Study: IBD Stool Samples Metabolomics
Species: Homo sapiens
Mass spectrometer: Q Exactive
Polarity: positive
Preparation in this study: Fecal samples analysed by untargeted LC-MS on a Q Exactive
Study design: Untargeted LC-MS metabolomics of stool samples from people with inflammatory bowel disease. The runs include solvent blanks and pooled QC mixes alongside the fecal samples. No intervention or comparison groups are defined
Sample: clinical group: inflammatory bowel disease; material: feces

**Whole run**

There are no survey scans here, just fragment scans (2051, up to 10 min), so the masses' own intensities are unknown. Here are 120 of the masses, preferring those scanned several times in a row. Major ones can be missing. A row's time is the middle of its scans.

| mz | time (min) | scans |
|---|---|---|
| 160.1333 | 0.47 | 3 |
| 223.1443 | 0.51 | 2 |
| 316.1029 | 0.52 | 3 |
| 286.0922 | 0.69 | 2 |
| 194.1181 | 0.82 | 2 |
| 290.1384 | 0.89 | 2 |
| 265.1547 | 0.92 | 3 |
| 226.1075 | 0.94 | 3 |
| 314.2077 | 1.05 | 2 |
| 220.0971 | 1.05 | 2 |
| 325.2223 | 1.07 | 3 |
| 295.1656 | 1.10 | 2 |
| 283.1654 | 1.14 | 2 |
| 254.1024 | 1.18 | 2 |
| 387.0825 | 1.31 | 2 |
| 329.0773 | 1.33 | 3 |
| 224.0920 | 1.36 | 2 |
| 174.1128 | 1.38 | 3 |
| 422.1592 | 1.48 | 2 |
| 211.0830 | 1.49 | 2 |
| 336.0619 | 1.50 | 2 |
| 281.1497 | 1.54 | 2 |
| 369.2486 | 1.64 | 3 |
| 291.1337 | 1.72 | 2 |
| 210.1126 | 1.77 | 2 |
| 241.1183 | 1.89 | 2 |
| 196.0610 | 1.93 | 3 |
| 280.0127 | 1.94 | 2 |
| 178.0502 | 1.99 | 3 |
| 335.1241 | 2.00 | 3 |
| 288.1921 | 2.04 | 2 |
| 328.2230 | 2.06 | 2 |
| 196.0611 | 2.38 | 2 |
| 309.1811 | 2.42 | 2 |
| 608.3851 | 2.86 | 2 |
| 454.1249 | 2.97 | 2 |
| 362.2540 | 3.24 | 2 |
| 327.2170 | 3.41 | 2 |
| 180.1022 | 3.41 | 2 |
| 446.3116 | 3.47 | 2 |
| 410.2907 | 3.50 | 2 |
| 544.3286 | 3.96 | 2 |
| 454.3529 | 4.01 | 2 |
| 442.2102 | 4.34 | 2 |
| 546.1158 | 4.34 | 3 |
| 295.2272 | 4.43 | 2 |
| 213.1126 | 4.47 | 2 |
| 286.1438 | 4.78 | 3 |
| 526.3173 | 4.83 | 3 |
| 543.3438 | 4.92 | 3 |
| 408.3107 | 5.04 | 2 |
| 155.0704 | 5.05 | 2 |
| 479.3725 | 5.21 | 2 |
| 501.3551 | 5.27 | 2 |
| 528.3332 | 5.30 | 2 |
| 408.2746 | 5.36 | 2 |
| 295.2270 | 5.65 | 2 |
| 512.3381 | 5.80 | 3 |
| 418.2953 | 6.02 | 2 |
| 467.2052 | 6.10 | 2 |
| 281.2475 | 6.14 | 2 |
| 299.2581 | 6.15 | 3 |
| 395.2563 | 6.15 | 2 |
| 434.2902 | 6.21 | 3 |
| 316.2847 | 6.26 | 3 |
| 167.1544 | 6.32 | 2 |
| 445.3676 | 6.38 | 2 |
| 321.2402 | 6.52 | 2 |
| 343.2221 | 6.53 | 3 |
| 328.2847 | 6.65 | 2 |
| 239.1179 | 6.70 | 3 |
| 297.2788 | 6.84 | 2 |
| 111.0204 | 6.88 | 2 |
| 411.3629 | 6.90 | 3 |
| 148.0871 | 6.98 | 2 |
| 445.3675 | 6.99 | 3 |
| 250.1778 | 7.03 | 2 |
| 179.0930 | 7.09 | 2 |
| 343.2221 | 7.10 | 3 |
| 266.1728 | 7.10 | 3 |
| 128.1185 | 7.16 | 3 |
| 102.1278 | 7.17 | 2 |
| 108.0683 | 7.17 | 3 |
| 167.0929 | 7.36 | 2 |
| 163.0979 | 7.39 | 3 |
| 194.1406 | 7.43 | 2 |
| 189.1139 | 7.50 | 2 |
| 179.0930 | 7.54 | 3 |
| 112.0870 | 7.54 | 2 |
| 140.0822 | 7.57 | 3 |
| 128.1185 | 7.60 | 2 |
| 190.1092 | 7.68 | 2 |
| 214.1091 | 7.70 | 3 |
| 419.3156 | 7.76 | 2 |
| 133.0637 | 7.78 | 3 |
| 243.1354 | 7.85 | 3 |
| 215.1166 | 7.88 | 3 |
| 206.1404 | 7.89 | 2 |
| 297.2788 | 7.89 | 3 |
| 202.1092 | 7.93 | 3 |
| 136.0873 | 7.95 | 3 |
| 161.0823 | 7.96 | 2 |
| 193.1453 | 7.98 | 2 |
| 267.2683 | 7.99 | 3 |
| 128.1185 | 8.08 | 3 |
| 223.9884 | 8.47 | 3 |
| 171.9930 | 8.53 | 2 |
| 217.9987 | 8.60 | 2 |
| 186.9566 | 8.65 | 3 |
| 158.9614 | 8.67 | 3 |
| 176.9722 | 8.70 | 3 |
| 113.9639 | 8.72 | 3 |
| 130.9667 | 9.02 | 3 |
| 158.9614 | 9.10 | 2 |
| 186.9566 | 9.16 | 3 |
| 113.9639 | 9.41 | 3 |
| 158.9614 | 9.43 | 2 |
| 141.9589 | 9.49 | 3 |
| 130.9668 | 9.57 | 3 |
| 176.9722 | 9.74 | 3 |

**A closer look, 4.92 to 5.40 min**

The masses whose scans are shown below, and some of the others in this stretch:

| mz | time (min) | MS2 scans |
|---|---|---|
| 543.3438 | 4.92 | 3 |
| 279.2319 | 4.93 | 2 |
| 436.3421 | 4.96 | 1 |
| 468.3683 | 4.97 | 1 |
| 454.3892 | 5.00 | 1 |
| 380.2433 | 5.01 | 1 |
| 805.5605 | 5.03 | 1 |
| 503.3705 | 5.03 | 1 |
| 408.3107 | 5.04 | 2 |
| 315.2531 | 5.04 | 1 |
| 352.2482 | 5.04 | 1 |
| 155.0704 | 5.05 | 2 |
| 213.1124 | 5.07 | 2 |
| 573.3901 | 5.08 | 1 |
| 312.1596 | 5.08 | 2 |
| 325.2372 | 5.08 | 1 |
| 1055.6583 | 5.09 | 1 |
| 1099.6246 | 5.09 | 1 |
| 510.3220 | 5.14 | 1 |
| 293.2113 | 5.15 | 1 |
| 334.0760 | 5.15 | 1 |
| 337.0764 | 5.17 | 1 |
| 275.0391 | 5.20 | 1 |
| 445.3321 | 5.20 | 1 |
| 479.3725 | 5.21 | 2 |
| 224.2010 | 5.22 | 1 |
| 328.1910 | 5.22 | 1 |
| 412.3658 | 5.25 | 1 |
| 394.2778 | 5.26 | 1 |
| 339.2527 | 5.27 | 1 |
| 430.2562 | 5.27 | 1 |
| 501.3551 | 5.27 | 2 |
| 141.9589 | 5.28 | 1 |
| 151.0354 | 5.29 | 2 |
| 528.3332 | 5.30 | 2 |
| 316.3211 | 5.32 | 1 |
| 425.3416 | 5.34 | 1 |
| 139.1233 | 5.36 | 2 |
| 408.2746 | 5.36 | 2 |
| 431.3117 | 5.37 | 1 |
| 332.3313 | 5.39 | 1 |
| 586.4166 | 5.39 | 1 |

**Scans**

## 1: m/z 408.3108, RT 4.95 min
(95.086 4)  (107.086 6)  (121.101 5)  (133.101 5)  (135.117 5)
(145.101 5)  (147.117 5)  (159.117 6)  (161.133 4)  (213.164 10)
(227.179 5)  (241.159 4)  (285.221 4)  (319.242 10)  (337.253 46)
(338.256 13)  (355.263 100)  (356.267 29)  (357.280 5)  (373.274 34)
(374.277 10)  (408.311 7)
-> Precursor loses H2O + NH3 to 373.274. [M+NH4]+ of C24H38O4; a weak lead is 7alpha-hydroxy-3-oxo-5beta-cholan-24-oate, CC(CCC(=O)O)C1CCC2C3C(O)CC4CC(=O)CCC4(C)C3CCC12C or something close to it. Confidence 0.69. Likely class: Steroids and steroid derivatives.
Ranked candidates for C24H38O4 [M+NH4]+:
  0.41 7alpha-hydroxy-3-oxo-5beta-cholan-24-oate, CC(CCC(=O)O)C1CCC2C3C(O)CC4CC(=O)CCC4(C)C3CCC12C
  0.24 12alpha-hydroxy-3-oxo-5beta-cholan-24-oate, CC(CCC(=O)O)C1CCC2C3CCC4CC(=O)CCC4(C)C3CC(O)C12C
  0.06 3beta-Hydroxy-11-oxo-5beta-cholan-24-oic Acid, CC(CCC(=O)O)C1CCC2C3CCC4CC(O)CCC4(C)C3C(=O)CC12C
  0.05 CC(CCC(=O)O)C1CCC2C3CC(=O)C4CC(O)CCC4(C)C3CCC12C
  0.24 not listed

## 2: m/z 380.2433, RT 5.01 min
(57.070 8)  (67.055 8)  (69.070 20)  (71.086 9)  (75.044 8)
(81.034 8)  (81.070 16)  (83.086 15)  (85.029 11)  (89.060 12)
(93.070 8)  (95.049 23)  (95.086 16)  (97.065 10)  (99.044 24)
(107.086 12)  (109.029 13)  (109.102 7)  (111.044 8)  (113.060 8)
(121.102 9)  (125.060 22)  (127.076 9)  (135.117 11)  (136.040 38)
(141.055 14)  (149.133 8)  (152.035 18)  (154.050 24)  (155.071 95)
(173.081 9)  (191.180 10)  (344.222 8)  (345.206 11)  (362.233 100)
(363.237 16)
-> The ion is C21H34NO5+. Confidence 0.98.

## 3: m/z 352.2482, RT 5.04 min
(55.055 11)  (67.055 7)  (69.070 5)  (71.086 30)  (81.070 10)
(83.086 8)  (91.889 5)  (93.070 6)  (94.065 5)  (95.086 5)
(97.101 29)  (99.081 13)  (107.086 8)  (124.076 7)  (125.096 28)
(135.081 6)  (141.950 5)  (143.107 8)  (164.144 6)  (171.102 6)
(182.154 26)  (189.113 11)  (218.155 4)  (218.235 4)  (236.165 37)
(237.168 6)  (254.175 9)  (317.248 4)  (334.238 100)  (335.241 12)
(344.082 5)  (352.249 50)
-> The ion is C20H34NO4+. Confidence 0.99. Likely class: Fatty Acyls.

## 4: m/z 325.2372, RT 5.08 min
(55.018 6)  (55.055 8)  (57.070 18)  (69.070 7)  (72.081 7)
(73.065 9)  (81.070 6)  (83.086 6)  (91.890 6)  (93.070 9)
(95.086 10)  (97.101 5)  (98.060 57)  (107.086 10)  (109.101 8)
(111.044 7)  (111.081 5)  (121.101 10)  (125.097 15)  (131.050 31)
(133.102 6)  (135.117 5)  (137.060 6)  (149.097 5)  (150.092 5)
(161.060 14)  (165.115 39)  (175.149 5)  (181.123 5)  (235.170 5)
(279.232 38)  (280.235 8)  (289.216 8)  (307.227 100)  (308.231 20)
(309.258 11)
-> Peaks explained: 307.227 C19H31O3+, 279.232 C18H31O2+, 131.050 C9H7O+, 57.070 C4H9+. Likely formula C19H32O4 ([M+H]+, ion C19H33O4+). Confidence 0.90.

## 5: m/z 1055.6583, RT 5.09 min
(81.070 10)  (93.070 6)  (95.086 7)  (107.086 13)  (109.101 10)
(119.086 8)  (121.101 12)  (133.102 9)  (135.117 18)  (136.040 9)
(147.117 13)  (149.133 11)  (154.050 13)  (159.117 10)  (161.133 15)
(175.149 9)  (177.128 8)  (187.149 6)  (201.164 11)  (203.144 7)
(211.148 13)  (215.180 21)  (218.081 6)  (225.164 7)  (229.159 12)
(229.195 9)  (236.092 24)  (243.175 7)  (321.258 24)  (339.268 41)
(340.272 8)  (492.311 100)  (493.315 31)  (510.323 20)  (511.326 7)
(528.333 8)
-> Assigned product ions: 510.323 C31H44NO5+, 492.311 C31H42NO4+, 339.268 C24H35O+, 321.258 C24H33+, 236.092 C12H14NO4+, 215.180 C16H23+. Tentative composition C62H91N2O12+. Confidence 0.86. Likely class: Steroids and steroid derivatives.
Ranked candidates for C31H45NO6 [2M+H]+:
  0.12 CC(CCC(=O)Nc1ccc(O)c(C(=O)O)c1)C1CCC2C3CCC4CC(O)CCC4(C)C3CC(O)C12C (in silico)
  0.06 CC(CCC(=O)Nc1ccc(O)c(C(=O)O)c1)C1CCC2C3C(O)CC4CC(O)CCC4(C)C3CCC12C
  0.04 CC(CCC(=O)c1ccc(O)c(C(=O)O)c1N)C1CCC2C3C(O)CC4CC(O)CCC4(C)C3CCC12C
  0.78 not listed

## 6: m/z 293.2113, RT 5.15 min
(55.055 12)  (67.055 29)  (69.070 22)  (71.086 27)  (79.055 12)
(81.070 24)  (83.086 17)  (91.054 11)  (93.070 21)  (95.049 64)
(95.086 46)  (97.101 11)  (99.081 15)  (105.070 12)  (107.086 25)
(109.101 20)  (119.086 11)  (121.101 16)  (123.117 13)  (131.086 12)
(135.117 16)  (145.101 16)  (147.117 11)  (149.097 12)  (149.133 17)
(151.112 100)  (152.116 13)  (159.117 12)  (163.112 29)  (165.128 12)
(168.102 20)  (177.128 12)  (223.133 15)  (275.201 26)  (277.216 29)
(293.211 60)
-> The ion is C18H29O3+. Confidence 1.00.

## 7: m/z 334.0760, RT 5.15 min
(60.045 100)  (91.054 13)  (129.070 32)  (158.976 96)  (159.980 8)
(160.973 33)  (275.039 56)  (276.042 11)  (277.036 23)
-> Likely formula C18H17Cl2NO ([M+H]+, ion C18H18Cl2NO+). Confidence 0.99.
Ranked candidates for C18H17Cl2NO [M+H]+:
  0.49 CC(=O)NC1CCC(c2ccc(Cl)c(Cl)c2)c2ccccc21
  0.08 CN(C=O)C1CCC(c2ccc(Cl)c(Cl)c2)c2ccccc21
  0.43 not listed

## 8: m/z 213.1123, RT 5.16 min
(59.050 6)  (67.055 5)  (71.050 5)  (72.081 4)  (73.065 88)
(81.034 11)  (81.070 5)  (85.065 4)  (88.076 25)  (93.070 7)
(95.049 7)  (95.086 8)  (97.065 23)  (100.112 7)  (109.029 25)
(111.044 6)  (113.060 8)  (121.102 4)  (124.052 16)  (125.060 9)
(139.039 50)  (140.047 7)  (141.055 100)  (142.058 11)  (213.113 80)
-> Assigned ions: 141.055 C7H9O3+, 73.065 C4H9O+. Likely formula C11H16O4 ([M+H]+, ion C11H17O4+). Confidence 0.82.

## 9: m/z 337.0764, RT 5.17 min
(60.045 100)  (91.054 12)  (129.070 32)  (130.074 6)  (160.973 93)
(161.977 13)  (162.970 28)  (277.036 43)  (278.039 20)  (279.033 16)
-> Fragments with one fitting formula: 129.070 C10H9+, 91.054 C7H7+, 60.045 C2H6NO+. No formula scored well. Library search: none.

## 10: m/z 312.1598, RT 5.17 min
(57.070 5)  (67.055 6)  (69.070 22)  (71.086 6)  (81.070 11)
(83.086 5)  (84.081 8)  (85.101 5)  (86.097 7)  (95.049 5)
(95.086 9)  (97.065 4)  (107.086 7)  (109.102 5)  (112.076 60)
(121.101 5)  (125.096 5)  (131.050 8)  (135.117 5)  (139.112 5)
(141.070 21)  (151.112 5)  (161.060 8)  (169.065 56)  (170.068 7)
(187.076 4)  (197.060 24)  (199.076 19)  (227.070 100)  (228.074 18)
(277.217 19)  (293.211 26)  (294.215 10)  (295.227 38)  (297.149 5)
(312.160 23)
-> Assigned ions: 227.070 C14H11O3+, 169.065 C12H9O+, 112.076 C6H10NO+. [M+H]+ of C19H21NO3; best candidate, uncertain: Piperettine, O=C(C=CC=CC=Cc1ccc2c(c1)OCO2)N1CCCCC1. Confidence 0.54. Likely class: Benzodioxoles.
Ranked candidates for C19H21NO3 [M+H]+:
  0.54 Piperettine, O=C(C=CC=CC=Cc1ccc2c(c1)OCO2)N1CCCCC1
  0.46 not listed

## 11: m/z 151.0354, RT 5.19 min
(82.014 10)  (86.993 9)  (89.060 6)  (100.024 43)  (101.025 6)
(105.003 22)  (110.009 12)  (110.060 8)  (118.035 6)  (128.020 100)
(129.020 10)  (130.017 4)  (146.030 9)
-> Probably not a sample metabolite as such: magnesium adduct ion, MgC5H7N2O2+. Confidence 0.79.

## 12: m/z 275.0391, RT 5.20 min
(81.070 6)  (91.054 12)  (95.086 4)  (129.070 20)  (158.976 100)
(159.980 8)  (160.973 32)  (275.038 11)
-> Fragments: 158.976 C7H5Cl2+, 129.070 C10H9+, 91.054 C7H7+, 81.070 C6H9+. Tentative composition C16H13Cl2+. Confidence 0.80.

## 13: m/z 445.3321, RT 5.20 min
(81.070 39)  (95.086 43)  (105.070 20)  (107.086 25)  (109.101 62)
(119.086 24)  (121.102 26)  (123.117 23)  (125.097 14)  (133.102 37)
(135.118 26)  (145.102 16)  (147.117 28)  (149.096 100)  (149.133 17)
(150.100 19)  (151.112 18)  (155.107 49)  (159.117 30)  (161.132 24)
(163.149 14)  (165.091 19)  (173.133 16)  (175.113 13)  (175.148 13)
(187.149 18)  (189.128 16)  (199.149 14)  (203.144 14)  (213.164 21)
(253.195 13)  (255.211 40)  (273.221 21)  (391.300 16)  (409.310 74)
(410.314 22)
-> Fragment formulas: 409.310 C28H41O2+, 255.211 C19H27+, 155.107 C9H15O2+, 149.096 C10H13O+, 109.101 C8H13+, 95.086 C7H11+. Likely formula C28H44O4 ([M+H]+, ion C28H45O4+). Confidence 0.84.

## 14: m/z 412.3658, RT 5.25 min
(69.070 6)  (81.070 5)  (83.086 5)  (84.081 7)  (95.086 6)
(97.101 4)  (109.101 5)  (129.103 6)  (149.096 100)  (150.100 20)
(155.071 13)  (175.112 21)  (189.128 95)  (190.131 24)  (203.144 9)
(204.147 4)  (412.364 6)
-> Tentative composition C29H47O+. The selected precursor is its M+1 isotope peak. Confidence 0.53.

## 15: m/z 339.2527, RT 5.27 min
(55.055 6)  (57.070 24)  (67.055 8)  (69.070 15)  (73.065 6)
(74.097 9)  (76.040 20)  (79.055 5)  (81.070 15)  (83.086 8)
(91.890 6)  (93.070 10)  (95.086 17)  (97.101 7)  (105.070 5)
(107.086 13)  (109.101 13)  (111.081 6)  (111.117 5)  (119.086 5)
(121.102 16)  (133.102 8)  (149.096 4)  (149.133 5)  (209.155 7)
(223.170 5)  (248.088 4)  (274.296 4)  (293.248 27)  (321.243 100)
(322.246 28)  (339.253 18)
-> Likely formula C20H34O4 ([M+H]+, ion C20H35O4+). Confidence 0.92.

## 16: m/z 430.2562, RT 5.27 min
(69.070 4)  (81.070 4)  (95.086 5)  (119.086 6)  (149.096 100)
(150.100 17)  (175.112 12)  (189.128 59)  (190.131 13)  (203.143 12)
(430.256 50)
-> Likely formula C23H37NO5 ([M+Na]+, ion C23H37NNaO5+). This ion alone may not settle the call. Confidence 0.85.

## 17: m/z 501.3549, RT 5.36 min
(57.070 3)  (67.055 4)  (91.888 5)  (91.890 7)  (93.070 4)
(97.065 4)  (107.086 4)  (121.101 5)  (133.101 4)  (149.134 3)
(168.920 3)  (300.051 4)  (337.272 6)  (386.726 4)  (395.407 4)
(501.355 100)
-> Likely formula C29H50O5 ([M+Na]+, ion C29H50NaO5+). Confidence 0.92. Likely class: Prenol lipids. This ion alone may not settle the call.

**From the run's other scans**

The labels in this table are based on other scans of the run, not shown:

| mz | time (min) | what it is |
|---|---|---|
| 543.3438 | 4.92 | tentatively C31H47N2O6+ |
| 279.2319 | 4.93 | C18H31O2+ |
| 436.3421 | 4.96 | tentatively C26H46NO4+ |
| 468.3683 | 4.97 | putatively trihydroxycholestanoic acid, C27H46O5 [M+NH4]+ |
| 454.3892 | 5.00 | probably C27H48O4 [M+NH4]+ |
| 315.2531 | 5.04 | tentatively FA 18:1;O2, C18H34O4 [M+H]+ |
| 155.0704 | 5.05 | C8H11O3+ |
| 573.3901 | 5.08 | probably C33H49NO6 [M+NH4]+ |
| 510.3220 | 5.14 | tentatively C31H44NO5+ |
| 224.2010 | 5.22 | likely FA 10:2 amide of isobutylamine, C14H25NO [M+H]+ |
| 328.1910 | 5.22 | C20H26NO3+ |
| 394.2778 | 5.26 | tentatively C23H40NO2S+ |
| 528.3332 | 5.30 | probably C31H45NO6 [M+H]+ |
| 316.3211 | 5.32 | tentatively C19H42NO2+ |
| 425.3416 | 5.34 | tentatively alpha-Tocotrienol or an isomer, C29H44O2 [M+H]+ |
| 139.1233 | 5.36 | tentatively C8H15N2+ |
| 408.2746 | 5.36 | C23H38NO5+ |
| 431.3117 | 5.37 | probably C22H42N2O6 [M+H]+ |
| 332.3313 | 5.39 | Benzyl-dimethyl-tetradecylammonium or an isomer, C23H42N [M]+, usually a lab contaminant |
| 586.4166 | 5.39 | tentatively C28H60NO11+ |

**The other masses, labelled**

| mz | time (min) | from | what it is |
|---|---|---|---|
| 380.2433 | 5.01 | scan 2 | C21H34NO5+ |
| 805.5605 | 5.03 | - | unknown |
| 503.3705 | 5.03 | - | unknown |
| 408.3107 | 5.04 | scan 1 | tentatively 7alpha-hydroxy-3-oxo-5beta-cholan-24-oate or an isomer, C24H38O4 [M+NH4]+ |
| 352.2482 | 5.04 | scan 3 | C20H34NO4+ |
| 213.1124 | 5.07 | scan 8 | probably C11H16O4 [M+H]+ |
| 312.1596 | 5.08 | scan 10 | tentatively Piperettine, C19H21NO3 [M+H]+ |
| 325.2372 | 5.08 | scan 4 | probably C19H32O4 [M+H]+ |
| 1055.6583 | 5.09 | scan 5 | tentatively C62H91N2O12+ |
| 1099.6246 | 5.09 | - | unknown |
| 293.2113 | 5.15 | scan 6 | C18H29O3+ |
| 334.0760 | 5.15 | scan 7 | probably C18H17Cl2NO [M+H]+ |
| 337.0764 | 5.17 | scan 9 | unknown |
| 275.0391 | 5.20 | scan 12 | tentatively C16H13Cl2+ |
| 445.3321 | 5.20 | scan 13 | probably C28H44O4 [M+H]+ |
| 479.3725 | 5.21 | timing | probably [M+H]+ of the molecule that gives 501.3551 (C29H50O5) |
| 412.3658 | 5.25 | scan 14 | perhaps an isotope peak of C29H47O+ |
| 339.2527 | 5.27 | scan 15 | probably C20H34O4 [M+H]+ |
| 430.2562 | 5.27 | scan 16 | probably C23H37NO5 [M+Na]+ |
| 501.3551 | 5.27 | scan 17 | probably C29H50O5 [M+Na]+ |
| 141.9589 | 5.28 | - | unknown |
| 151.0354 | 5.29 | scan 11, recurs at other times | probably a magnesium adduct ion (perhaps background, or a peak's tail) |

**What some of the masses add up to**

- At 5.27 min, 2 masses probably come from one molecule, C29H50O5: 501.3551 [M+Na]+ and 479.3725 [M+H]+.